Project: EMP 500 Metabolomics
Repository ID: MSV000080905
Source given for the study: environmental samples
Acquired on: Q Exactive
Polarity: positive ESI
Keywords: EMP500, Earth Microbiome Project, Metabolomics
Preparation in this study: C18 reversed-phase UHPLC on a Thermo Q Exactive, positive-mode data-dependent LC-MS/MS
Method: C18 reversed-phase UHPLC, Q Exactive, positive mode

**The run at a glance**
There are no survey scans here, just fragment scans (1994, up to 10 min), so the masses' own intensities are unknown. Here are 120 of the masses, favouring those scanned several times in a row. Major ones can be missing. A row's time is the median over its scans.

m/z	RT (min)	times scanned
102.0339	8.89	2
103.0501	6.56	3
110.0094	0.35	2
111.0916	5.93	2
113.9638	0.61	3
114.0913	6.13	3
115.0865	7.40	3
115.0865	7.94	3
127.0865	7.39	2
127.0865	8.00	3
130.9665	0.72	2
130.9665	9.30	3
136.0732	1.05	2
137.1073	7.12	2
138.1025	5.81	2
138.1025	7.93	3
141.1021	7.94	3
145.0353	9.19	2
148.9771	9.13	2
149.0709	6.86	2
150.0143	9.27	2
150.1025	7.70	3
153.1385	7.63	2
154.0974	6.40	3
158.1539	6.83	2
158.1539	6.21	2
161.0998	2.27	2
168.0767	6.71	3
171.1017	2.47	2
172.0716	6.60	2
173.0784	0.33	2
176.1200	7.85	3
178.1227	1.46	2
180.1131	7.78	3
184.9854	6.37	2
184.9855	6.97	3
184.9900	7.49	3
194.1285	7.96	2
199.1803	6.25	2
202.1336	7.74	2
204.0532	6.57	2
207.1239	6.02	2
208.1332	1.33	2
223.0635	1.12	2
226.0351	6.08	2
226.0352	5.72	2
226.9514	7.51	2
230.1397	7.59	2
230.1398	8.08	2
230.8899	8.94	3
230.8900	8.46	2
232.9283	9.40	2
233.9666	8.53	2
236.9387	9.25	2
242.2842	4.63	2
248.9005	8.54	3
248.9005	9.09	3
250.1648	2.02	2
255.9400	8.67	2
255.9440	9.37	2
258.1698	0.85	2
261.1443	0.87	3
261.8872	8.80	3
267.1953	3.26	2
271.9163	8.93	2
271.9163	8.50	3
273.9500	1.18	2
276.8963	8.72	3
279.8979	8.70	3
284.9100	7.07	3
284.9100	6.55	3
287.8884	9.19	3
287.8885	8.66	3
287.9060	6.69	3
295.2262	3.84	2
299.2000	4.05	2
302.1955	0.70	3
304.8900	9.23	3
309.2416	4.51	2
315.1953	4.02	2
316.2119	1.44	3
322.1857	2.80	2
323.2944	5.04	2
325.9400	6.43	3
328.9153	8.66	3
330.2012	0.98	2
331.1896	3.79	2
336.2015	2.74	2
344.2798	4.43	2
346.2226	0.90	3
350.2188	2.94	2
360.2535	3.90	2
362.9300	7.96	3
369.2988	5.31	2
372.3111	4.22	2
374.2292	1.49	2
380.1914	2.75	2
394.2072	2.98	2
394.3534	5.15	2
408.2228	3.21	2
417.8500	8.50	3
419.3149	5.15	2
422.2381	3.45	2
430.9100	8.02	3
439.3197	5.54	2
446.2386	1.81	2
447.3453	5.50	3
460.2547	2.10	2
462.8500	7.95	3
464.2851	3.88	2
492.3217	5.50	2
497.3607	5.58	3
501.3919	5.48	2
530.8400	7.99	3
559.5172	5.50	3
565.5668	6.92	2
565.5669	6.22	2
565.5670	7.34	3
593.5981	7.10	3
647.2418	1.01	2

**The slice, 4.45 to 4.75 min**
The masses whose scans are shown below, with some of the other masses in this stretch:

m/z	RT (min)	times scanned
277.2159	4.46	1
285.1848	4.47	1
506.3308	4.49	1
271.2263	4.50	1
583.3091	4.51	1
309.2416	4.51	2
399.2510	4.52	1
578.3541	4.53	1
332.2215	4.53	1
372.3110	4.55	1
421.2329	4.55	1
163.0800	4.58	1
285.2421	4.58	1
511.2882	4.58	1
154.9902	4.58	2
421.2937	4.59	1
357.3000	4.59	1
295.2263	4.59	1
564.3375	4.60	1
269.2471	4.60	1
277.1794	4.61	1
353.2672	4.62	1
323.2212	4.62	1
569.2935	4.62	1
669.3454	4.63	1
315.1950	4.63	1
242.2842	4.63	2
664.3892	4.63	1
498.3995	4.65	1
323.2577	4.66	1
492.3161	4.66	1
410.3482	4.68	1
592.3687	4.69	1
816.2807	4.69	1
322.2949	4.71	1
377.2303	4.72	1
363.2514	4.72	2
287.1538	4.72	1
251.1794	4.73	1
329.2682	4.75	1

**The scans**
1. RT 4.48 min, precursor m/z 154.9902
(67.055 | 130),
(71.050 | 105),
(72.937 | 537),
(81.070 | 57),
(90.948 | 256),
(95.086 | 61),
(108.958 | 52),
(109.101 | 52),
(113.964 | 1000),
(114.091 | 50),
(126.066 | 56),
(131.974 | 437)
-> Likely inorganic or metal-containing ion. Confidence 0.80.

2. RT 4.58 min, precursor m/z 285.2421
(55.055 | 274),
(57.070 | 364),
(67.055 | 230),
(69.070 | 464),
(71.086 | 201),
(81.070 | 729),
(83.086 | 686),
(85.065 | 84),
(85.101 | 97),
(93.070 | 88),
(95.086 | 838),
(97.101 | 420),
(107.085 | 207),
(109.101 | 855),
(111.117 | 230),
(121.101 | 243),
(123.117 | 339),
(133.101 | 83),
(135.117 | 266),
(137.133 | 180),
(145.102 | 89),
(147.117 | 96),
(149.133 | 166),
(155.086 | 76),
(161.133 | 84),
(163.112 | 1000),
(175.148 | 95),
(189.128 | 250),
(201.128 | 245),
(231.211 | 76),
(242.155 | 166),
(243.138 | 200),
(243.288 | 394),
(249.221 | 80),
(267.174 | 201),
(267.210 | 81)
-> The ion is C17H33O3+. Confidence 0.98.
Fragment ions:
55.055 = C4H7+
57.070 = C4H9+
67.055 = C5H7+
69.070 = C5H9+
71.086 = C5H11+
81.070 = C6H9+
83.086 = C6H11+
85.065 = C5H9O+
85.101 = C6H13+
93.070 = C7H9+
95.086 = C7H11+
97.101 = C7H13+
107.085 = C8H11+
109.101 = C8H13+
111.117 = C8H15+
121.101 = C9H13+
123.117 = C9H15+
133.101 = C10H13+
135.117 = C10H15+
137.133 = C10H17+
145.102 = C11H13+
147.117 = C11H15+
149.133 = C11H17+
231.211 = C17H27+ (loss of 3 H2O)
249.221 = C17H29O+ (loss of 2 H2O)

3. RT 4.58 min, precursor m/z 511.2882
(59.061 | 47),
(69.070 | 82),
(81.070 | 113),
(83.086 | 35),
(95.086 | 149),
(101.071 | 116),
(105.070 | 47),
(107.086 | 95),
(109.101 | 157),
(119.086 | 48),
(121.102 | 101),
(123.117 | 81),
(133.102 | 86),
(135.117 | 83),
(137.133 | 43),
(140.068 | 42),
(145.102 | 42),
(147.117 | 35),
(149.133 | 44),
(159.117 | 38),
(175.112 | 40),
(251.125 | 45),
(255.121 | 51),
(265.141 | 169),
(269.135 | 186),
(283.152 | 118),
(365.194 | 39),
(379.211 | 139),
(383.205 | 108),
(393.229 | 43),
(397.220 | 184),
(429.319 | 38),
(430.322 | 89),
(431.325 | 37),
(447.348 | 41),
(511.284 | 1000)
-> Low-mass fragments fit 159.117 C12H15+, 149.133 C11H17+, 147.117 C11H15+, 145.102 C11H13+, 137.133 C10H17+, 135.117 C10H15+, 133.102 C10H13+, 123.117 C9H15+, 121.102 C9H13+, 119.086 C9H11+, 109.101 C8H13+, 107.086 C8H11+, 105.070 C8H9+, 101.071 C4H9N2O+, 95.086 C7H11+, 83.086 C6H11+, 81.070 C6H9+, 69.070 C5H9+, 59.061 C2H7N2+. Tentative formulas, best first: C25H44NaO9+ 0.12; C22H43N2O11+ 0.08.

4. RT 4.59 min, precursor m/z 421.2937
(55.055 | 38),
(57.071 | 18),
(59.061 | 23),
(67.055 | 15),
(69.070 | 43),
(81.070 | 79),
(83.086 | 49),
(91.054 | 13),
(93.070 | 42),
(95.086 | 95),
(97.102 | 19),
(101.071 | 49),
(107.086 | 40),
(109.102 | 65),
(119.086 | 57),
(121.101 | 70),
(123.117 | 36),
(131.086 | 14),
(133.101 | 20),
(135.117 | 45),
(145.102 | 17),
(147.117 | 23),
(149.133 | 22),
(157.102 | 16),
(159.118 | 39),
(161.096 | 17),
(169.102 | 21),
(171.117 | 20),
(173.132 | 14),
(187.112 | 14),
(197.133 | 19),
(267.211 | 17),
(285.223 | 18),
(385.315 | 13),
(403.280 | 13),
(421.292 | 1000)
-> Tentative composition C25H41O5+. A better scan would help confirm this. Confidence 0.82.
Chance of each structure for C25H40O5 [M+H]+:
COC(=O)CCC(C)C1CCC2C3CCC4CC(O)CCC4(C)C3C(O)C(=O)C12C, p=0.09
COC(=O)CCC(C)C1CCC2C3C(O)CC4CC(O)CCC4(C)C3CC(=O)C12C, p=0.04
COC1CCC2(C)C(C1)CC(O)C1C2CC(=O)C2(C)C(C(C)CCC(=O)O)CCC12 (in silico), p=0.03
COC(=O)CCC(C)C1CCC2C3CCC4CC(O)CCC4(C)C3CC(=O)OC12C, p=0.03
COC1CC2CC(O)CCC2(C)C2CC(=O)C3(C)C(C(C)CCC(=O)O)CCC3C12 (in silico), p=0.03
none of these, p=0.78
Fragment ions:
55.055 = C4H7+
57.071 = C4H9+
67.055 = C5H7+
69.070 = C5H9+
81.070 = C6H9+
83.086 = C6H11+
91.054 = C7H7+
93.070 = C7H9+
95.086 = C7H11+
97.102 = C7H13+
107.086 = C8H11+
109.102 = C8H13+
119.086 = C9H11+
121.101 = C9H13+
123.117 = C9H15+
131.086 = C10H11+
133.101 = C10H13+
135.117 = C10H15+
145.102 = C11H13+
147.117 = C11H15+
149.133 = C11H17+
157.102 = C12H13+
159.118 = C12H15+
161.096 = C11H13O+
169.102 = C13H13+
171.117 = C13H15+
173.132 = C13H17+
187.112 = C13H15O+
197.133 = C15H17+
421.292 = C25H41O5+ precursor

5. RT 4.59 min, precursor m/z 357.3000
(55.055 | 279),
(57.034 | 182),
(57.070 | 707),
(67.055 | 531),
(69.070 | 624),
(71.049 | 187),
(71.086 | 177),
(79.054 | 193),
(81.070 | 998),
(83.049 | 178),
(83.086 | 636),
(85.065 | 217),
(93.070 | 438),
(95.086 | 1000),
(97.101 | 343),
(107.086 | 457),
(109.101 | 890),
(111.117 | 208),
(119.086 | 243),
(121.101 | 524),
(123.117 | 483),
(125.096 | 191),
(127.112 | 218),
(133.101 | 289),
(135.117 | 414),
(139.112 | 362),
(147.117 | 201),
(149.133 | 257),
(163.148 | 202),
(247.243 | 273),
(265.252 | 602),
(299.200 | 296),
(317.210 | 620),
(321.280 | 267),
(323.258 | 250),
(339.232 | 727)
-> Lipid MG 18:1 (C21H40O4, [M+H]+); chains and positions are not fixed. Confidence 0.93.
Fragment ions:
55.055 = C4H7+
57.034 = C3H5O+
57.070 = C4H9+
67.055 = C5H7+
69.070 = C5H9+
71.049 = C4H7O+
71.086 = C5H11+
79.054 = C6H7+
81.070 = C6H9+
83.049 = C5H7O+
83.086 = C6H11+
85.065 = C5H9O+
93.070 = C7H9+
95.086 = C7H11+
97.101 = C7H13+
107.086 = C8H11+
109.101 = C8H13+
111.117 = C8H15+
119.086 = C9H11+
121.101 = C9H13+
123.117 = C9H15+
125.096 = C8H13O+
127.112 = C8H15O+
133.101 = C10H13+
135.117 = C10H15+
139.112 = C9H15O+
147.117 = C11H15+
149.133 = C11H17+
163.148 = C12H19+
247.243 = C18H31+
265.252 = C18H33O+ (loss of C3H8O3)
321.280 = C21H37O2+ (loss of 2 H2O)
323.258 = C20H35O3+

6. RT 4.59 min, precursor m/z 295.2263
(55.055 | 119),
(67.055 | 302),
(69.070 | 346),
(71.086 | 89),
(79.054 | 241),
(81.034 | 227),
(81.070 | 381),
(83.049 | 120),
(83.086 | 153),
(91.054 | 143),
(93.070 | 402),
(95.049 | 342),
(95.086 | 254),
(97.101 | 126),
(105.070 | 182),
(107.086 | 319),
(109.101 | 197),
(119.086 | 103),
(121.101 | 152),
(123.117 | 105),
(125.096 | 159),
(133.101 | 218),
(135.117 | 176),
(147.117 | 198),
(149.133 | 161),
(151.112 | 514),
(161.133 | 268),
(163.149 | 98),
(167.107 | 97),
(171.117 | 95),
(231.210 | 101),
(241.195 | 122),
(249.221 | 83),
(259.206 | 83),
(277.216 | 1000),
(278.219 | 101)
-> Tentatively the lipid FA 18:3;O (C18H30O3, [M+H]+). Confidence 0.56.
Fragment ions:
55.055 = C4H7+
67.055 = C5H7+
69.070 = C5H9+
71.086 = C5H11+
79.054 = C6H7+
81.034 = C5H5O+
81.070 = C6H9+
83.049 = C5H7O+
83.086 = C6H11+
91.054 = C7H7+
93.070 = C7H9+
95.049 = C6H7O+
95.086 = C7H11+
97.101 = C7H13+
105.070 = C8H9+
107.086 = C8H11+
109.101 = C8H13+
119.086 = C9H11+
121.101 = C9H13+
123.117 = C9H15+
125.096 = C8H13O+
133.101 = C10H13+
135.117 = C10H15+
147.117 = C11H15+
149.133 = C11H17+
151.112 = C10H15O+
161.133 = C12H17+
163.149 = C12H19+
167.107 = C10H15O2+
231.210 = C17H27+ (loss of CH2O2 + H2O)
241.195 = C18H25+ (loss of 3 H2O)
249.221 = C17H29O+ (loss of CH2O2)
259.206 = C18H27O+ (loss of 2 H2O)
277.216 = C18H29O2+ (loss of H2O)

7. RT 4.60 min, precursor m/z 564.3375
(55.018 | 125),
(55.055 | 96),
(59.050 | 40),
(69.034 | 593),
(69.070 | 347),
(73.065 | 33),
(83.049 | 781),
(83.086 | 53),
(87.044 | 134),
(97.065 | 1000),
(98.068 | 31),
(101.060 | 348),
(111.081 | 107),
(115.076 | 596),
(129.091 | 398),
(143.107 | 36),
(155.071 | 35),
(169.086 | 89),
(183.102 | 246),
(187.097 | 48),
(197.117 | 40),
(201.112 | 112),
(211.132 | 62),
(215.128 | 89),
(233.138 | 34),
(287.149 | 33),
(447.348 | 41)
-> Ion C27H50NO11+, likely [M+NH4]+ of C27H46O11; structure open. Confidence 0.95. Likely class: Carboxylic acids and derivatives.
Fragment ions:
55.018 = C3H3O+
55.055 = C4H7+
59.050 = C3H7O+
69.034 = C4H5O+
69.070 = C5H9+
83.049 = C5H7O+
83.086 = C6H11+
87.044 = C4H7O2+
97.065 = C6H9O+
101.060 = C5H9O2+
111.081 = C7H11O+
115.076 = C6H11O2+
129.091 = C7H13O2+
169.086 = C9H13O3+
183.102 = C10H15O3+
187.097 = C9H15O4+
197.117 = C11H17O3+
201.112 = C10H17O4+
211.132 = C12H19O3+
215.128 = C11H19O4+

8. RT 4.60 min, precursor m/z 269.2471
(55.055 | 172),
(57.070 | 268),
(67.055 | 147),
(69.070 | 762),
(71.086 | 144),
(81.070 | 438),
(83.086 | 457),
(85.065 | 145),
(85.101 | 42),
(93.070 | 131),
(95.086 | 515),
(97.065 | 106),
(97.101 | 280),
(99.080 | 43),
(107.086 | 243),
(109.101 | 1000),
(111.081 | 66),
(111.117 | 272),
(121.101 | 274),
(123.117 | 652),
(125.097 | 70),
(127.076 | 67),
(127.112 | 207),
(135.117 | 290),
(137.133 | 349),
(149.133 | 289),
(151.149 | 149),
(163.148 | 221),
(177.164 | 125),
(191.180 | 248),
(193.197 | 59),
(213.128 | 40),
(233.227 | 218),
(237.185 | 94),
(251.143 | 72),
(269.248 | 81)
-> Ion C17H33O2+, likely [M+H]+ of C17H32O2; structure open. Confidence 0.86.
Chance of each structure for C17H32O2 [M+H]+:
CC(O)CC1C(C)(O)CCC2C(C)(C)CCCC21C, p=0.16
none of these, p=0.84
Fragment ions:
55.055 = C4H7+
57.070 = C4H9+
67.055 = C5H7+
69.070 = C5H9+
71.086 = C5H11+
81.070 = C6H9+
83.086 = C6H11+
85.065 = C5H9O+
85.101 = C6H13+
93.070 = C7H9+
95.086 = C7H11+
97.065 = C6H9O+
97.101 = C7H13+
99.080 = C6H11O+
107.086 = C8H11+
109.101 = C8H13+
111.081 = C7H11O+
111.117 = C8H15+
121.101 = C9H13+
123.117 = C9H15+
125.097 = C8H13O+
127.076 = C7H11O2+
127.112 = C8H15O+
135.117 = C10H15+
137.133 = C10H17+
151.149 = C11H19+
191.180 = C14H23+
233.227 = C17H29+ (loss of 2 H2O)
269.248 = C17H33O2+ precursor

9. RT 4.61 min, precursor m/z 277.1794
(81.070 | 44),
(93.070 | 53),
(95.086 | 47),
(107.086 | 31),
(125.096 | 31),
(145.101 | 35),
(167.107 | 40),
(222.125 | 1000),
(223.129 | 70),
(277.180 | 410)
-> The ion is C17H25O3+. Possibly formed in the source. Confidence 0.90.
Fragment ions:
81.070 = C6H9+
93.070 = C7H9+
95.086 = C7H11+
222.125 = C13H18O3+•
277.180 = C17H25O3+ precursor

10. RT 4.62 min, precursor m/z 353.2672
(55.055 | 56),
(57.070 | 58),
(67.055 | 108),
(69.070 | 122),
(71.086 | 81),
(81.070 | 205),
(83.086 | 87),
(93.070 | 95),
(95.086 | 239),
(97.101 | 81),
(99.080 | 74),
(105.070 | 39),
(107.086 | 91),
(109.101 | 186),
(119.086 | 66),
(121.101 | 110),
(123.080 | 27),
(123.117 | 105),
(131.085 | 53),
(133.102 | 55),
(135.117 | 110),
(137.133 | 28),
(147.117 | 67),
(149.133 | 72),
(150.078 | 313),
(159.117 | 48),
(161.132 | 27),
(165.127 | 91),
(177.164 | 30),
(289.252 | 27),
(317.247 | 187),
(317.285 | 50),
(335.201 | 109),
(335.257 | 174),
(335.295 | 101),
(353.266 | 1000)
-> Neutral losses: H2O to 335.257, 2 H2O to 317.247. Low-mass fragments fit 161.132 C12H17+, 149.133 C11H17+, 147.117 C11H15+, 137.133 C10H17+, 135.117 C10H15+, 133.102 C10H13+, 131.085 C10H11+, 123.117 C9H15+, 121.101 C9H13+, 119.086 C9H11+, 109.101 C8H13+, 107.086 C8H11+, 105.070 C8H9+, 97.101 C7H13+, 95.086 C7H11+, 93.070 C7H9+, 83.086 C6H11+, 81.070 C6H9+, 71.086 C5H11+, 69.070 C5H9+, 67.055 C5H7+, 57.070 C4H9+, 55.055 C4H7+.

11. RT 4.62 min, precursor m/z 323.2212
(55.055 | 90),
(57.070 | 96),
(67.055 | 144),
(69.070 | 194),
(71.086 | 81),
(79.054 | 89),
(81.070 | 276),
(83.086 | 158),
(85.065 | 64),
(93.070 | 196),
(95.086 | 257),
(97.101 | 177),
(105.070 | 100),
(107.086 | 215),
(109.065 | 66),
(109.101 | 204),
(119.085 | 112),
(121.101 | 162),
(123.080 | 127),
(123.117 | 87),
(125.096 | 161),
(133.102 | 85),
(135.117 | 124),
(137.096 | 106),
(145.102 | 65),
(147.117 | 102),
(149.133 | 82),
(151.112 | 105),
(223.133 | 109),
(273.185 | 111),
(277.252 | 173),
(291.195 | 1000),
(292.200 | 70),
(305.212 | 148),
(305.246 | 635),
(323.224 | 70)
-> The ion is C19H31O4+. Confidence 1.00.
Fragment ions:
55.055 = C4H7+
57.070 = C4H9+
67.055 = C5H7+
69.070 = C5H9+
71.086 = C5H11+
79.054 = C6H7+
81.070 = C6H9+
83.086 = C6H11+
85.065 = C5H9O+
93.070 = C7H9+
95.086 = C7H11+
97.101 = C7H13+
105.070 = C8H9+
107.086 = C8H11+
109.065 = C7H9O+
109.101 = C8H13+
119.085 = C9H11+
121.101 = C9H13+
123.080 = C8H11O+
123.117 = C9H15+
125.096 = C8H13O+
133.102 = C10H13+
135.117 = C10H15+
137.096 = C9H13O+
145.102 = C11H13+
147.117 = C11H15+
149.133 = C11H17+
151.112 = C10H15O+
223.133 = C13H19O3+
273.185 = C18H25O2+
291.195 = C18H27O3+ (loss of CH4O)
305.212 = C19H29O3+ (loss of H2O)
323.224 = C19H31O4+ precursor

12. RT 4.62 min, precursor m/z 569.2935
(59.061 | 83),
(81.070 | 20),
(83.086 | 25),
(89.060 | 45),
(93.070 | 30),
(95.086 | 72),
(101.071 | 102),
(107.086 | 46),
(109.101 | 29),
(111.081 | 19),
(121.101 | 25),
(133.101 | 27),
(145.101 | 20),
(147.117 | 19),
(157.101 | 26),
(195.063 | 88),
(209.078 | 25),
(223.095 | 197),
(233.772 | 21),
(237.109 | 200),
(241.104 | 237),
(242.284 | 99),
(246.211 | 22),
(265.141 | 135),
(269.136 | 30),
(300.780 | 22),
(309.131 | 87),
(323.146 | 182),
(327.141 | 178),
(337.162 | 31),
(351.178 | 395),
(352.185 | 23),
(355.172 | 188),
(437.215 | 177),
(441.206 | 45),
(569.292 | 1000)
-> Elutes with scan 7, and together they fit one molecule, C27H46O11, as [M+NH4]+ there and [M+Na]+ here. That would make the ion C27H46NaO11+.
Fragment ions:
81.070 = C6H9+
83.086 = C6H11+
89.060 = C4H9O2+
93.070 = C7H9+
95.086 = C7H11+
107.086 = C8H11+
109.101 = C8H13+
111.081 = C7H11O+
121.101 = C9H13+
133.101 = C10H13+
145.101 = C11H13+
147.117 = C11H15+
157.101 = C12H13+
195.063 = C8H12NaO4+
209.078 = C9H14NaO4+
223.095 = C10H16NaO4+
237.109 = C11H18NaO4+
241.104 = C10H18NaO5+
265.141 = C13H22NaO4+
269.136 = C12H22NaO5+
309.131 = C14H22NaO6+
323.146 = C15H24NaO6+
327.141 = C14H24NaO7+
337.162 = C16H26NaO6+
351.178 = C17H28NaO6+
355.172 = C16H28NaO7+
437.215 = C21H34NaO8+
569.292 = C27H46NaO11+ precursor

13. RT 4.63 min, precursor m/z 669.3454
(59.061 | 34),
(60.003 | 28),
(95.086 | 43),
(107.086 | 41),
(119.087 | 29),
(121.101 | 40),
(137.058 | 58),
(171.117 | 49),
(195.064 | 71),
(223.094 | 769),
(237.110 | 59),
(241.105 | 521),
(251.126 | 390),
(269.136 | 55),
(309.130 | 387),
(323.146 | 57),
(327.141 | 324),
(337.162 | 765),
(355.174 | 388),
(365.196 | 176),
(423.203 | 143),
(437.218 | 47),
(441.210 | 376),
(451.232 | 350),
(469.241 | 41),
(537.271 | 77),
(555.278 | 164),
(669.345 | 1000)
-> Tentative composition C32H54NaO13+. Confidence 0.53.
Fragment ions:
95.086 = C7H11+
107.086 = C8H11+
121.101 = C9H13+
137.058 = C6H10NaO2+
171.117 = C13H15+
195.064 = C8H12NaO4+
223.094 = C10H16NaO4+
237.110 = C11H18NaO4+
241.105 = C10H18NaO5+
251.126 = C12H20NaO4+
269.136 = C12H22NaO5+
309.130 = C14H22NaO6+
323.146 = C15H24NaO6+
327.141 = C14H24NaO7+
337.162 = C16H26NaO6+
423.203 = C22H31O8+
437.218 = C23H33O8+
441.210 = C20H34NaO9+
669.345 = C32H54NaO13+ precursor

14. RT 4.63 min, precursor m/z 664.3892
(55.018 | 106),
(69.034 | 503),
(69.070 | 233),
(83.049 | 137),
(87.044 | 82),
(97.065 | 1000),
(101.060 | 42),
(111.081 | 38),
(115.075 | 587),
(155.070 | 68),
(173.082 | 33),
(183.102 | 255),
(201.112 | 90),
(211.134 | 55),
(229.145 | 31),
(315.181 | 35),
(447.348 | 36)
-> Ion C32H58NO13+, likely [M+NH4]+ of C32H54O13; structure open. Confidence 0.87.
Fragment ions:
55.018 = C3H3O+
69.034 = C4H5O+
69.070 = C5H9+
83.049 = C5H7O+
87.044 = C4H7O2+
97.065 = C6H9O+
101.060 = C5H9O2+
115.075 = C6H11O2+
155.070 = C8H11O3+
183.102 = C10H15O3+
201.112 = C10H17O4+
211.134 = C12H19O3+

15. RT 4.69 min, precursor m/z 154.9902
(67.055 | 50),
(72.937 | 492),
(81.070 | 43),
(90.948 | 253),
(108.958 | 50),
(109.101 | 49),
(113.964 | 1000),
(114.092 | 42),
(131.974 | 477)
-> Likely inorganic or metal-containing ion. Confidence 0.80.

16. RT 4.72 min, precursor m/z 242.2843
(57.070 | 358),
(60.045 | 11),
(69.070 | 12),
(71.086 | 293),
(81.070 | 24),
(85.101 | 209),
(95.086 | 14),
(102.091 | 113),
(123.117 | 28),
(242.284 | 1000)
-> The ion is C16H36N+. Confidence 1.00. Likely class: Organonitrogen compounds.
Fragment ions:
57.070 = C4H9+
71.086 = C5H11+
85.101 = C6H13+
242.284 = C16H36N+ precursor

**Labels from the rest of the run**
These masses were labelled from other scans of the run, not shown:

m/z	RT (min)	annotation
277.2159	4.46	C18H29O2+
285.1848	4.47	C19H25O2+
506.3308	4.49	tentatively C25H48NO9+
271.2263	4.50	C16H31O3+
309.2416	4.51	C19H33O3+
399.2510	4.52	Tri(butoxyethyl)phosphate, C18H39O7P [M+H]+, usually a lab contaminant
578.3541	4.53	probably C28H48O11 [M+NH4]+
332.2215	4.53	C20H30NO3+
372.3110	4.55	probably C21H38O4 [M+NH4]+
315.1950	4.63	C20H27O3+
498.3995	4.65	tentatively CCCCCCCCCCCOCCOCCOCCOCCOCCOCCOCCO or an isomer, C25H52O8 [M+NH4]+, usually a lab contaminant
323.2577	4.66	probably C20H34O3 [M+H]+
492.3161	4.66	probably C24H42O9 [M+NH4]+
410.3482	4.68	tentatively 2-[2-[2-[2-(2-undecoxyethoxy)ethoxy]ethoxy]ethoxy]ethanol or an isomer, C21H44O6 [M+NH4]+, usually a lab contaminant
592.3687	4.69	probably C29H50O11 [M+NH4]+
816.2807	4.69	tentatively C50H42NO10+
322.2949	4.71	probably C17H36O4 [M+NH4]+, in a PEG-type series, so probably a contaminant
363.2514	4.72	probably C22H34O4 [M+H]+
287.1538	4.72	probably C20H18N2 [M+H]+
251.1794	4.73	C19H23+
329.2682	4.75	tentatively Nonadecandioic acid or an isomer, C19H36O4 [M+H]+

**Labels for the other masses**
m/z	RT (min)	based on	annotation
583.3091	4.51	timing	probably [M+Na]+ of the molecule that gives 578.3541 (C28H48O11)
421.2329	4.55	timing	probably [M+Na]+ of the molecule that gives 399.2510 (Tri(butoxyethyl)phosphate), usually a lab contaminant
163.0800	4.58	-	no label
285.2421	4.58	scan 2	C17H33O3+
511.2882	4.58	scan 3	no label
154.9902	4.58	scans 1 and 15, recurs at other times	probably an inorganic or metal-containing ion (perhaps background, or a peak's tail)
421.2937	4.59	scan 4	tentatively C25H41O5+
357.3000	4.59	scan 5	MG 18:1, C21H40O4 [M+H]+
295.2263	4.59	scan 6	tentatively FA 18:3;O, C18H30O3 [M+H]+
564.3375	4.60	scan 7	probably C27H46O11 [M+NH4]+
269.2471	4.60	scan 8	probably C17H32O2 [M+H]+
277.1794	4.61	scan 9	C17H25O3+
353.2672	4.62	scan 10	no label
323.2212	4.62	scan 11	C19H31O4+
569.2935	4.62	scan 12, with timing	probably [M+Na]+ of the molecule that gives 564.3375 (C27H46O11)
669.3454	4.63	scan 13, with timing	probably [M+Na]+ of the molecule that gives 664.3892 (C32H54O13)
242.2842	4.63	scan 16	C16H36N+
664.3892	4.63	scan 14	probably C32H54O13 [M+NH4]+
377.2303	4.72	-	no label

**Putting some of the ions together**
- At 4.52 min, 2 masses probably come from one molecule, Tri(butoxyethyl)phosphate (C18H39O7P), usually a lab contaminant: 399.2510 [M+H]+ and 421.2329 [M+Na]+.
- At 4.53 min, 2 masses probably come from one molecule, C28H48O11: 578.3541 [M+NH4]+ and 583.3091 [M+Na]+.
- At 4.60 min, 2 masses probably come from one molecule, C27H46O11: 564.3375 [M+NH4]+ and 569.2935 [M+Na]+.
- At 4.63 min, 2 masses probably come from one molecule, C32H54O13: 664.3892 [M+NH4]+ and 669.3454 [M+Na]+.